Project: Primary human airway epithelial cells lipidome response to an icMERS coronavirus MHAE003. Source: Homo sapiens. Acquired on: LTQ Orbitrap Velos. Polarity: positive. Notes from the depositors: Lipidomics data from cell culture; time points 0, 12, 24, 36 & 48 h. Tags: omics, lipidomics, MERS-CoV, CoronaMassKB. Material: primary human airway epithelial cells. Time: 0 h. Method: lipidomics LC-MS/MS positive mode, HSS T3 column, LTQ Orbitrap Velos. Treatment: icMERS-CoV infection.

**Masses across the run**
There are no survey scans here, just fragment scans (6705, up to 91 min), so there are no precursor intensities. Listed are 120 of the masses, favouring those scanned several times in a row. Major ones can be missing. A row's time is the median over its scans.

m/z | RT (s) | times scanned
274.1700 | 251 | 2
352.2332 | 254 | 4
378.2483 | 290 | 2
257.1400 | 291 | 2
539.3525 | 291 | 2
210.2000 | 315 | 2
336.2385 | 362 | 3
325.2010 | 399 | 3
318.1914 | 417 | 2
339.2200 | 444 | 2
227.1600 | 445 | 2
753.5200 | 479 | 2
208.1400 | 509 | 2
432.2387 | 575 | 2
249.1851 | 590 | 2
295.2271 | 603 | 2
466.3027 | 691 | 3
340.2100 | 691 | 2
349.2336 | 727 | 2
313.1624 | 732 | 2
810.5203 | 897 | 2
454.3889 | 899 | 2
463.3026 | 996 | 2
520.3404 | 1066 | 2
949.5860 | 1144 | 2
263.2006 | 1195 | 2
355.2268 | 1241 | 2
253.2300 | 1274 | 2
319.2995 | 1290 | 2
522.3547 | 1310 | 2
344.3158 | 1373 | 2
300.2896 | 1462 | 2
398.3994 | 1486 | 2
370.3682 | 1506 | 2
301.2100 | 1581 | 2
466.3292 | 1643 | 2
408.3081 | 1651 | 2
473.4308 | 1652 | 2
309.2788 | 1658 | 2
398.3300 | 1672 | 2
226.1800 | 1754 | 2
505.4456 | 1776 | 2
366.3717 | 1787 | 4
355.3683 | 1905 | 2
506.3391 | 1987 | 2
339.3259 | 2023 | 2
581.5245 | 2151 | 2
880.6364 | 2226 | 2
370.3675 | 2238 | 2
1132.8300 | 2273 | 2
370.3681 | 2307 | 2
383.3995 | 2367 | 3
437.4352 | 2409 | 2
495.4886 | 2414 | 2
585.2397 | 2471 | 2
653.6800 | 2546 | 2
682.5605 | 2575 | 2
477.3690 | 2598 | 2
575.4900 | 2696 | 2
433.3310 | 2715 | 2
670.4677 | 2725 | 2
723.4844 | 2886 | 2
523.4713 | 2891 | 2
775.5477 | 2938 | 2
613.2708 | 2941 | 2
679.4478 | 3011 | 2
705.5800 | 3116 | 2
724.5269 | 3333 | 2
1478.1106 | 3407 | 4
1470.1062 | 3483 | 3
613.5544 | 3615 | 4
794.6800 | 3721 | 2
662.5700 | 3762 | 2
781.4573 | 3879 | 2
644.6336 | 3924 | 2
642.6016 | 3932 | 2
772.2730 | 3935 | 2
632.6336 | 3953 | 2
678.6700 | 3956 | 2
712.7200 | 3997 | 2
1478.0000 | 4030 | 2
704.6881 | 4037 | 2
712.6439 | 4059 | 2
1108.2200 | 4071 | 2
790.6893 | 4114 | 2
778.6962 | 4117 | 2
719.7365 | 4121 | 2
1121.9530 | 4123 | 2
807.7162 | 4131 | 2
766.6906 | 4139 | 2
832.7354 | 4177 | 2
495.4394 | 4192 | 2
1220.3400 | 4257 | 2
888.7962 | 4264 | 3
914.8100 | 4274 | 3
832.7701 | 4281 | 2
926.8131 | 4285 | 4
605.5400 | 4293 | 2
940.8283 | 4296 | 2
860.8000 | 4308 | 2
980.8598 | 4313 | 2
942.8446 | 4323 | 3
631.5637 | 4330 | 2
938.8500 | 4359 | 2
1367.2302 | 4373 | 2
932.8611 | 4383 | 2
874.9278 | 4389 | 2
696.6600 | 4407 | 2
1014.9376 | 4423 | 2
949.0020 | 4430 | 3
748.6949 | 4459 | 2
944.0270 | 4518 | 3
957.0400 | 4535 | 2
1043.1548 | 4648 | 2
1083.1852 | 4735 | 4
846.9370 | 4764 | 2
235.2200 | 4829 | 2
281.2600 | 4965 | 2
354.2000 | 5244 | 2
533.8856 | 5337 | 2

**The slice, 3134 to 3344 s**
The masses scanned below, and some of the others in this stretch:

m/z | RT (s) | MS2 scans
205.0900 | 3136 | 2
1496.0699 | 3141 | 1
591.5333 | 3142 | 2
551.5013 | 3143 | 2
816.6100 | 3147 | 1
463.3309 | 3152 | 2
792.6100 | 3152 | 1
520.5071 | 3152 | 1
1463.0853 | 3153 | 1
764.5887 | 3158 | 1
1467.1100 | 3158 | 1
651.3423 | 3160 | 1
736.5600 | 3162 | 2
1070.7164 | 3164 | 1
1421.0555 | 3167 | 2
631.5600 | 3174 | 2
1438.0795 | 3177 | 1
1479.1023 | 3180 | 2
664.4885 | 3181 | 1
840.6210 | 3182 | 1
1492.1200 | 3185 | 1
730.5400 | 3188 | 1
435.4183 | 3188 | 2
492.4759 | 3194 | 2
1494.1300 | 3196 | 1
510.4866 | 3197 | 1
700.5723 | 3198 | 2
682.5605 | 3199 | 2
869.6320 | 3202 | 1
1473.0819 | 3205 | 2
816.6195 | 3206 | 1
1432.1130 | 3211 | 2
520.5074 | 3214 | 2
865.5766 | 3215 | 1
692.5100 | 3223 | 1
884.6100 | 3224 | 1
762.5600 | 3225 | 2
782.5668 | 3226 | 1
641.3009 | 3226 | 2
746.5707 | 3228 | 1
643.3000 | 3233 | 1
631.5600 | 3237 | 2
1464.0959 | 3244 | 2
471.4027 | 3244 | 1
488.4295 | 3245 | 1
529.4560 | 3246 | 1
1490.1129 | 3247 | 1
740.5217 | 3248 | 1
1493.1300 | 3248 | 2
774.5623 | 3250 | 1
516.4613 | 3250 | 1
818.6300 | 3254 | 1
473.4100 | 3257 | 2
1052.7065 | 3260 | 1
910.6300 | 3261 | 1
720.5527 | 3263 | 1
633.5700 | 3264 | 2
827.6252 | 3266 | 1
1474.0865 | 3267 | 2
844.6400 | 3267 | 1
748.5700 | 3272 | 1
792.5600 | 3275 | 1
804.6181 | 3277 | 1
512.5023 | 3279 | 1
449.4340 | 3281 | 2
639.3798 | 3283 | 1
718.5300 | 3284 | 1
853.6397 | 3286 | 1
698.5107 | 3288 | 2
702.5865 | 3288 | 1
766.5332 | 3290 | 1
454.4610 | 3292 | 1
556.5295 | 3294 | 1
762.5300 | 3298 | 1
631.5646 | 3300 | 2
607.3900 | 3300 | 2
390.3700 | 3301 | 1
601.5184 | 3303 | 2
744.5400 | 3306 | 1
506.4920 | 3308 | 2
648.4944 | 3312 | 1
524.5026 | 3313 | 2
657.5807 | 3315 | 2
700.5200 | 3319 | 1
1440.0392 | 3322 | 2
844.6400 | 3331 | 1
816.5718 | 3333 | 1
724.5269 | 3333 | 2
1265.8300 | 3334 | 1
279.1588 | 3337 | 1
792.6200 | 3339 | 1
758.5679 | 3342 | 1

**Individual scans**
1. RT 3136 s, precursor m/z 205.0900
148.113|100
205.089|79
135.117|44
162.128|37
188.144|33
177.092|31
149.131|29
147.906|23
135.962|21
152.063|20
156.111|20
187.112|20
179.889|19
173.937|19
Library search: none. Formula: undetermined.

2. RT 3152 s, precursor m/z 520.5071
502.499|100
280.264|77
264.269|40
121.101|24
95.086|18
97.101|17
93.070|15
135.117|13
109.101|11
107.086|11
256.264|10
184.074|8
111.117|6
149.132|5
Ion formula C34H66NO2+; adduct and structure open. Likely class: Sphingolipids.
Annotated peaks: 93.070: C7H9+; 95.086: C7H11+; 97.101: C7H13+; 107.086: C8H11+; 109.101: C8H13+; 111.117: C8H15+; 121.101: C9H13+; 135.117: C10H15+; 149.132: C11H17+; 256.264: C16H34NO+; 264.269: C18H34N+; 280.264: C18H34NO+; 502.499: C34H64NO+

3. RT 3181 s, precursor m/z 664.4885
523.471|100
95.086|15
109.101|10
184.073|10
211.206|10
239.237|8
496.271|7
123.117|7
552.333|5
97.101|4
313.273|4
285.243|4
Ion formula C35H71NO8P+; adduct and structure open.
Annotated peaks: 95.086: C7H11+; 97.101: C7H13+; 109.101: C8H13+; 123.117: C9H15+; 184.073: C5H15NO4P+; 211.206: C14H27O+; 239.237: C16H31O+; 285.243: C17H33O3+; 313.273: C19H37O3+; 523.471: C33H63O4+

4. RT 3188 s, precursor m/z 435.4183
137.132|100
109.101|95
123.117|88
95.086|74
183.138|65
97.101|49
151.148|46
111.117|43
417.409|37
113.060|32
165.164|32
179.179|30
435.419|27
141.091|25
Ion formula C29H55O2+; adduct and structure open.
Annotated peaks: 95.086: C7H11+; 97.101: C7H13+; 109.101: C8H13+; 111.117: C8H15+; 113.060: C6H9O2+; 123.117: C9H15+; 137.132: C10H17+; 141.091: C8H13O2+; 151.148: C11H19+; 165.164: C12H21+; 179.179: C13H23+; 183.138: C11H19O2+; 417.409: C29H53O+; 435.419: precursor

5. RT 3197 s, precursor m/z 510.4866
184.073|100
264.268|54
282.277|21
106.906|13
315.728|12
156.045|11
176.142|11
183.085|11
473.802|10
[M+H]+ of Cer 18:1;O2/14:0, C32H63NO3 (rule-based lipid annotation).
Annotated peaks: 176.142: C12H18N+; 264.268: C18H34N+; 282.277: C18H36NO+

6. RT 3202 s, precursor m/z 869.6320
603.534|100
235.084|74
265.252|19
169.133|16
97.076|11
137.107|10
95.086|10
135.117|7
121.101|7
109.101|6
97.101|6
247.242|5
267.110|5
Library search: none. Formula: undetermined. Fragments with one fitting formula: 137.107 C8H13N2+, 135.117 C10H15+, 121.101 C9H13+, 109.101 C8H13+, 97.101 C7H13+, 97.076 C5H9N2+, 95.086 C7H11+.

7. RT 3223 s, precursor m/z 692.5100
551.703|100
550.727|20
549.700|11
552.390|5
Reads as inorganic or metal-containing ion.

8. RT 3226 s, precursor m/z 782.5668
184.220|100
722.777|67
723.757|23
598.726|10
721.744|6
Ion formula probably C44H81NO8P+. Likely class: Glycerophospholipids.

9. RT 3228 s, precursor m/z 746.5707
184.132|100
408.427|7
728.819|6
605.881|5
A weak lead: PC 33:1, C41H80NO8P, [M+H]+.
Annotated peaks: 184.132: C10H18NO2+

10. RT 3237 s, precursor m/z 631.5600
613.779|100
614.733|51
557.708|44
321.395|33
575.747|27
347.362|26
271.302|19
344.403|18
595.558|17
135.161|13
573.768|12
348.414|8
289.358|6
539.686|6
Ion formula probably C41H75O4+. A better scan would help confirm this.

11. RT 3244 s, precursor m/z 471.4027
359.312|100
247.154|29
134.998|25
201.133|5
Ion formula C28H55O5+; adduct and structure open. A better scan would help confirm this.

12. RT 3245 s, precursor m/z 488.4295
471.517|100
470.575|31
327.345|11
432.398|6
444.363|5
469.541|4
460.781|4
Ion formula probably C28H58NO5+. This ion alone may not settle the call. Some main peaks are unassigned, so the spectrum may be mixed.

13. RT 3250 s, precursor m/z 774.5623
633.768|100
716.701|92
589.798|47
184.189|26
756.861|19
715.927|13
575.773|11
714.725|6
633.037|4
Ion formula probably C42H81NO9P+. Some main peaks are unassigned, so the spectrum may be mixed.

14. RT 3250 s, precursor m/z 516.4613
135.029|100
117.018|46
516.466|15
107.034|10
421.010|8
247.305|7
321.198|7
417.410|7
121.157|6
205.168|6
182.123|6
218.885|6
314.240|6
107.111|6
Ion formula probably C30H62NO5+.
Annotated peaks: 107.034: C3H7O4+; 117.018: C4H5O4+; 135.029: C4H7O5+; 417.410: C29H53O+; 516.466: precursor

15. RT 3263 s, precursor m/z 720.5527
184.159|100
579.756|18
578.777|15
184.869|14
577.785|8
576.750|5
Ion formula probably C39H79NO8P+. Some main peaks are unassigned, so the spectrum may be mixed.

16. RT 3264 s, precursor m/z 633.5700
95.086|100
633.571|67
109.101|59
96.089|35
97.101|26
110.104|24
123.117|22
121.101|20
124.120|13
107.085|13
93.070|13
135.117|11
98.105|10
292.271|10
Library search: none. Formula: undetermined. Fragments with one fitting formula: 135.117 C10H15+, 123.117 C9H15+, 121.101 C9H13+, 109.101 C8H13+, 107.085 C8H11+, 97.101 C7H13+, 95.086 C7H11+, 93.070 C7H9+.

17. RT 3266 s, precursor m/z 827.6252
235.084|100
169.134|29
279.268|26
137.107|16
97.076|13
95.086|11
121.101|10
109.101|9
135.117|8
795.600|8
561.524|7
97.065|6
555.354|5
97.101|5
Ion formula probably C46H88N2O8P+.
Annotated peaks: 95.086: C7H11+; 97.065: C6H9O+; 97.076: C5H9N2+; 97.101: C7H13+; 109.101: C8H13+; 121.101: C9H13+; 135.117: C10H15+; 137.107: C8H13N2+; 169.134: C9H17N2O+; 235.084: C8H16N2O4P+; 279.268: C19H35O+; 555.354: C29H52N2O6P+; 795.600: C45H84N2O7P+

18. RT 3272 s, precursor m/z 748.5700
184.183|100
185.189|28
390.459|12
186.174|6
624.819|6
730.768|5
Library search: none. Candidate ion formulas, none certain: C44H78NO8+ 0.26.

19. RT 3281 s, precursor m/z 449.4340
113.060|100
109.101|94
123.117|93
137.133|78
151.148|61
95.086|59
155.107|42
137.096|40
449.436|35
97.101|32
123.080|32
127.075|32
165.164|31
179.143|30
Precursor ion composition C30H57O2+; no structure assigned.
Annotated peaks: 95.086: C7H11+; 97.101: C7H13+; 109.101: C8H13+; 113.060: C6H9O2+; 123.080: C8H11O+; 123.117: C9H15+; 127.075: C7H11O2+; 137.096: C9H13O+; 137.133: C10H17+; 151.148: C11H19+; 155.107: C9H15O2+; 165.164: C12H21+; 179.143: C12H19O+; 449.436: precursor

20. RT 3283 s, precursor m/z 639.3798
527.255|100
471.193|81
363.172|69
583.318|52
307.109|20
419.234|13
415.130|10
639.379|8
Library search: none. Candidate ion formulas, none certain: C38H56O6P+ 0.19. Losses from the precursor: C4H8 to 583.318.

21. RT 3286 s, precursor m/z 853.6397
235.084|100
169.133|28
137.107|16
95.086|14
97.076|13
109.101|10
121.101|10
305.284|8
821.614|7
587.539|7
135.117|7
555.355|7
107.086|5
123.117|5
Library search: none. Formula: undetermined. Fragments with one fitting formula: 137.107 C8H13N2+, 135.117 C10H15+, 121.101 C9H13+, 109.101 C8H13+, 97.076 C5H9N2+, 95.086 C7H11+.

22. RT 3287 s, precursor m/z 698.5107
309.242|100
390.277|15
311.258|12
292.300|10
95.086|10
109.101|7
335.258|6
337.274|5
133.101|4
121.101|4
Ion formula C39H73NO7P+; adduct and structure open.
Annotated peaks: 95.086: C7H11+; 109.101: C8H13+; 121.101: C9H13+; 133.101: C10H13+; 292.300: C20H38N+; 309.242: C19H33O3+; 311.258: C19H35O3+; 335.258: C21H35O3+; 337.274: C21H37O3+; 390.277: C20H41NO4P+

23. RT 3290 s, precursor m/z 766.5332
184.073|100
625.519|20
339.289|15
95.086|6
Ion formula C43H77NO8P+; adduct and structure open. Likely class: Glycerophospholipids.
Annotated peaks: 95.086: C7H11+; 184.073: C5H15NO4P+; 339.289: C21H39O3+; 625.519: C41H69O4+

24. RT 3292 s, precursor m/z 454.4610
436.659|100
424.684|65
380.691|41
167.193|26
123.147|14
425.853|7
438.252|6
Ion formula C29H60NO2+; adduct and structure open. A better scan would help confirm this. Some main peaks are unassigned, so the spectrum may be mixed.

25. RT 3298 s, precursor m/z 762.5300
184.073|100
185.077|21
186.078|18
Likely formula C40H76NO10P ([M+H]+, ion C40H77NO10P+). Likely class: Glycerophospholipids.
Annotated peaks: 184.073: C5H15NO4P+

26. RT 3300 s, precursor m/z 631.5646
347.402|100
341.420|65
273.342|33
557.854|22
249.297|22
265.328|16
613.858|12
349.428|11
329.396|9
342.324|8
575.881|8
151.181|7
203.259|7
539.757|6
Ion formula probably C41H75O4+.

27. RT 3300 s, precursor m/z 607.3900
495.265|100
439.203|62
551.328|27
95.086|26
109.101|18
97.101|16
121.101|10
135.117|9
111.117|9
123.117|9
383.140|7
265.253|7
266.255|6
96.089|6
Likely formula C38H55O4P ([M+H]+, ion C38H56O4P+).
Annotated peaks: 95.086: C7H11+; 97.101: C7H13+; 109.101: C8H13+; 111.117: C8H15+; 121.101: C9H13+; 123.117: C9H15+; 135.117: C10H15+; 265.253: C18H33O+; 383.140: C22H24O4P+; 439.203: C26H32O4P+; 495.265: C30H40O4P+; 551.328: C34H48O4P+
Candidates for C38H55O4P [M+H]+, with the chance of each: 15% CC(C)(C)c1ccc(OP(=O)(Oc2ccc(C(C)(C)C)cc2C(C)(C)C)Oc2ccc(C(C)(C)C)cc2C(C)(C)C)cc1 (in silico); 6% (2-tert-butylphenyl) bis(2,4-ditert-butylphenyl) phosphate, CC(C)(C)c1ccc(OP(=O)(Oc2ccccc2C(C)(C)C)Oc2ccc(C(C)(C)C)cc2C(C)(C)C)c(C(C)(C)C)c1; 79% something else

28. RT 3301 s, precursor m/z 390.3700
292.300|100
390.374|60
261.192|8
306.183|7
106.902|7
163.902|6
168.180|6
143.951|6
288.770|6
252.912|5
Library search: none. Candidate ion formulas, none certain: C26H48NO+ 0.10.

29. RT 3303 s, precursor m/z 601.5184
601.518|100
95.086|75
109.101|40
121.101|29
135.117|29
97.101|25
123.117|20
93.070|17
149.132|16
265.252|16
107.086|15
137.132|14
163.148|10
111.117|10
Likely formula C39H70O5 ([M+H-H2O]+, ion C39H69O4+).
Annotated peaks: 93.070: C7H9+; 95.086: C7H11+; 97.101: C7H13+; 107.086: C8H11+; 109.101: C8H13+; 111.117: C8H15+; 121.101: C9H13+; 123.117: C9H15+; 135.117: C10H15+; 137.132: C10H17+; 149.132: C11H17+; 163.148: C12H19+; 265.252: C18H33O+; 601.518: precursor

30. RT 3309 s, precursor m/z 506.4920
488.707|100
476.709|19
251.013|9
Ion formula C33H64NO2+; adduct and structure open. A better scan would help confirm this. Some main peaks are unassigned, so the spectrum may be mixed.

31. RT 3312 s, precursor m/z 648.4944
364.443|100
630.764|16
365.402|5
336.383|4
Ion formula C35H71NO7P+; adduct and structure open. A better scan would help confirm this.

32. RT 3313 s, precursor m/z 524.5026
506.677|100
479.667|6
Ion formula probably C33H66NO3+. A better scan would help confirm this.

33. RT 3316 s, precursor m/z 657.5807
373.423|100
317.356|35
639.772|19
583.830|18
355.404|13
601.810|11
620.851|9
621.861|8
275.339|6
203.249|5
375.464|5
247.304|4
Ion formula C43H77O4+; adduct and structure open. A better scan would help confirm this.

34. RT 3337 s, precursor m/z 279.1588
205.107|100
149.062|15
Ion formula probably C16H23O4+. A better scan would help confirm this. Some main peaks are unassigned, so the spectrum may be mixed.

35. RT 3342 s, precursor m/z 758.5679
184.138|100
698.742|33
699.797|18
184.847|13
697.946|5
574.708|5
Ion formula probably C42H81NO8P+.

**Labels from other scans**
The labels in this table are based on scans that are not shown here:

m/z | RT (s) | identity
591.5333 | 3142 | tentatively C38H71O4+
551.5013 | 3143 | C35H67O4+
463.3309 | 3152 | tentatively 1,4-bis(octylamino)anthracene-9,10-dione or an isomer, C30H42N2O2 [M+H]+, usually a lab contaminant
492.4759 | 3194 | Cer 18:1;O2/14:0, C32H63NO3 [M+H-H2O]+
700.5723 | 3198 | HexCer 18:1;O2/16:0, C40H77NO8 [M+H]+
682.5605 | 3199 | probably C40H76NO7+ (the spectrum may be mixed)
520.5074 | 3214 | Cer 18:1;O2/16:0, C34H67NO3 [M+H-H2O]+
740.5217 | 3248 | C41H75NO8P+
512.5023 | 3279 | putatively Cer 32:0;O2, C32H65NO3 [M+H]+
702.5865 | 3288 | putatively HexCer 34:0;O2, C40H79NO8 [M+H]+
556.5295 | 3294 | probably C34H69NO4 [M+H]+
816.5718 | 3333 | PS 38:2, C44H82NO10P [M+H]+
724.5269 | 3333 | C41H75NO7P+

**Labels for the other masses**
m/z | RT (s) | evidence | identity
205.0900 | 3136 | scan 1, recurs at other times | not assigned (perhaps background, or a peak's tail)
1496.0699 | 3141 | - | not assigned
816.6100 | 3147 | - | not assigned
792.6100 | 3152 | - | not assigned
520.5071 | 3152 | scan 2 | C34H66NO2+
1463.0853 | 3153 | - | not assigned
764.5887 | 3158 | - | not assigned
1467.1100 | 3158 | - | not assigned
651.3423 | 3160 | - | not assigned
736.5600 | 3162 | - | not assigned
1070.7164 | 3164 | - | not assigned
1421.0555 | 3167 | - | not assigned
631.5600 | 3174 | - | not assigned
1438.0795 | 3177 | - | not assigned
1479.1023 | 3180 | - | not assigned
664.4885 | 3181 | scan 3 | C35H71NO8P+
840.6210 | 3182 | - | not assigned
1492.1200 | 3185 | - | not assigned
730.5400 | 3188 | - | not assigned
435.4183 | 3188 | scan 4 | C29H55O2+
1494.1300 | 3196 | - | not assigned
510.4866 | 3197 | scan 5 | Cer 18:1;O2/14:0, C32H63NO3 [M+H]+
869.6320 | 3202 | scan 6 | not assigned
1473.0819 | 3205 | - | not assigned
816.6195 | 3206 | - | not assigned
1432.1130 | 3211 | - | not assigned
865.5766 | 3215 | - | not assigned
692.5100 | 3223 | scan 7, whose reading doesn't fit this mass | not assigned
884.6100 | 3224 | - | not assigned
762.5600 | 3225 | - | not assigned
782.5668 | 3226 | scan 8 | tentatively C44H81NO8P+
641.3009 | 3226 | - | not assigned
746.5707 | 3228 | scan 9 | tentatively PC 33:1, C41H80NO8P [M+H]+
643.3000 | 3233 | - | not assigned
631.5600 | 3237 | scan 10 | tentatively C41H75O4+
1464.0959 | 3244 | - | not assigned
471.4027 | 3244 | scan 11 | probably C28H55O5+
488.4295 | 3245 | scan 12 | tentatively C28H58NO5+ (the spectrum may be mixed)
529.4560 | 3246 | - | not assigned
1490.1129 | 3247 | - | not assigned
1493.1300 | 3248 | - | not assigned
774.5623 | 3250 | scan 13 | tentatively C42H81NO9P+ (the spectrum may be mixed)
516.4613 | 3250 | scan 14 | tentatively C30H62NO5+
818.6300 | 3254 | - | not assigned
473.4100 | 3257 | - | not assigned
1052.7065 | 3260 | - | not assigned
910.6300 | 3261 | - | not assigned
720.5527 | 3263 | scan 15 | tentatively C39H79NO8P+ (the spectrum may be mixed)
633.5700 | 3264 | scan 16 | not assigned
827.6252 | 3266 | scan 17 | tentatively C46H88N2O8P+
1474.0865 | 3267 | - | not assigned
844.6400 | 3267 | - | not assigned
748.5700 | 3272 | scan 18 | not assigned
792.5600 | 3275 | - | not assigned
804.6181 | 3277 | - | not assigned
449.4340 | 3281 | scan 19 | C30H57O2+
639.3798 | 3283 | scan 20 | not assigned
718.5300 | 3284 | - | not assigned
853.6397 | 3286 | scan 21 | not assigned
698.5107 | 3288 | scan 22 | C39H73NO7P+
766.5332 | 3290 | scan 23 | C43H77NO8P+
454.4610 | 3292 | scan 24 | probably C29H60NO2+ (the spectrum may be mixed)
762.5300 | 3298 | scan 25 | probably C40H76NO10P [M+H]+
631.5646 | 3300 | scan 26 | tentatively C41H75O4+
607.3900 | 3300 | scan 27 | probably C38H55O4P [M+H]+
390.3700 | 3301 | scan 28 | not assigned
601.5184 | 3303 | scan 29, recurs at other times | probably C39H70O5 [M+H-H2O]+ (perhaps background, or a peak's tail)
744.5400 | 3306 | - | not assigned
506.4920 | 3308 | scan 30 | probably C33H64NO2+ (the spectrum may be mixed)
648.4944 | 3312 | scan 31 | probably C35H71NO7P+
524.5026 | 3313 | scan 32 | tentatively C33H66NO3+
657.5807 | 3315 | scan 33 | probably C43H77O4+
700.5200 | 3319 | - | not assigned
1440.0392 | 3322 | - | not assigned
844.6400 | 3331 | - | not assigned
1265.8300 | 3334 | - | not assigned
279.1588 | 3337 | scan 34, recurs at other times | tentatively C16H23O4+ (the spectrum may be mixed) (perhaps background, or a peak's tail)
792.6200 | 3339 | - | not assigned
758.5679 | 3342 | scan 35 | tentatively C42H81NO8P+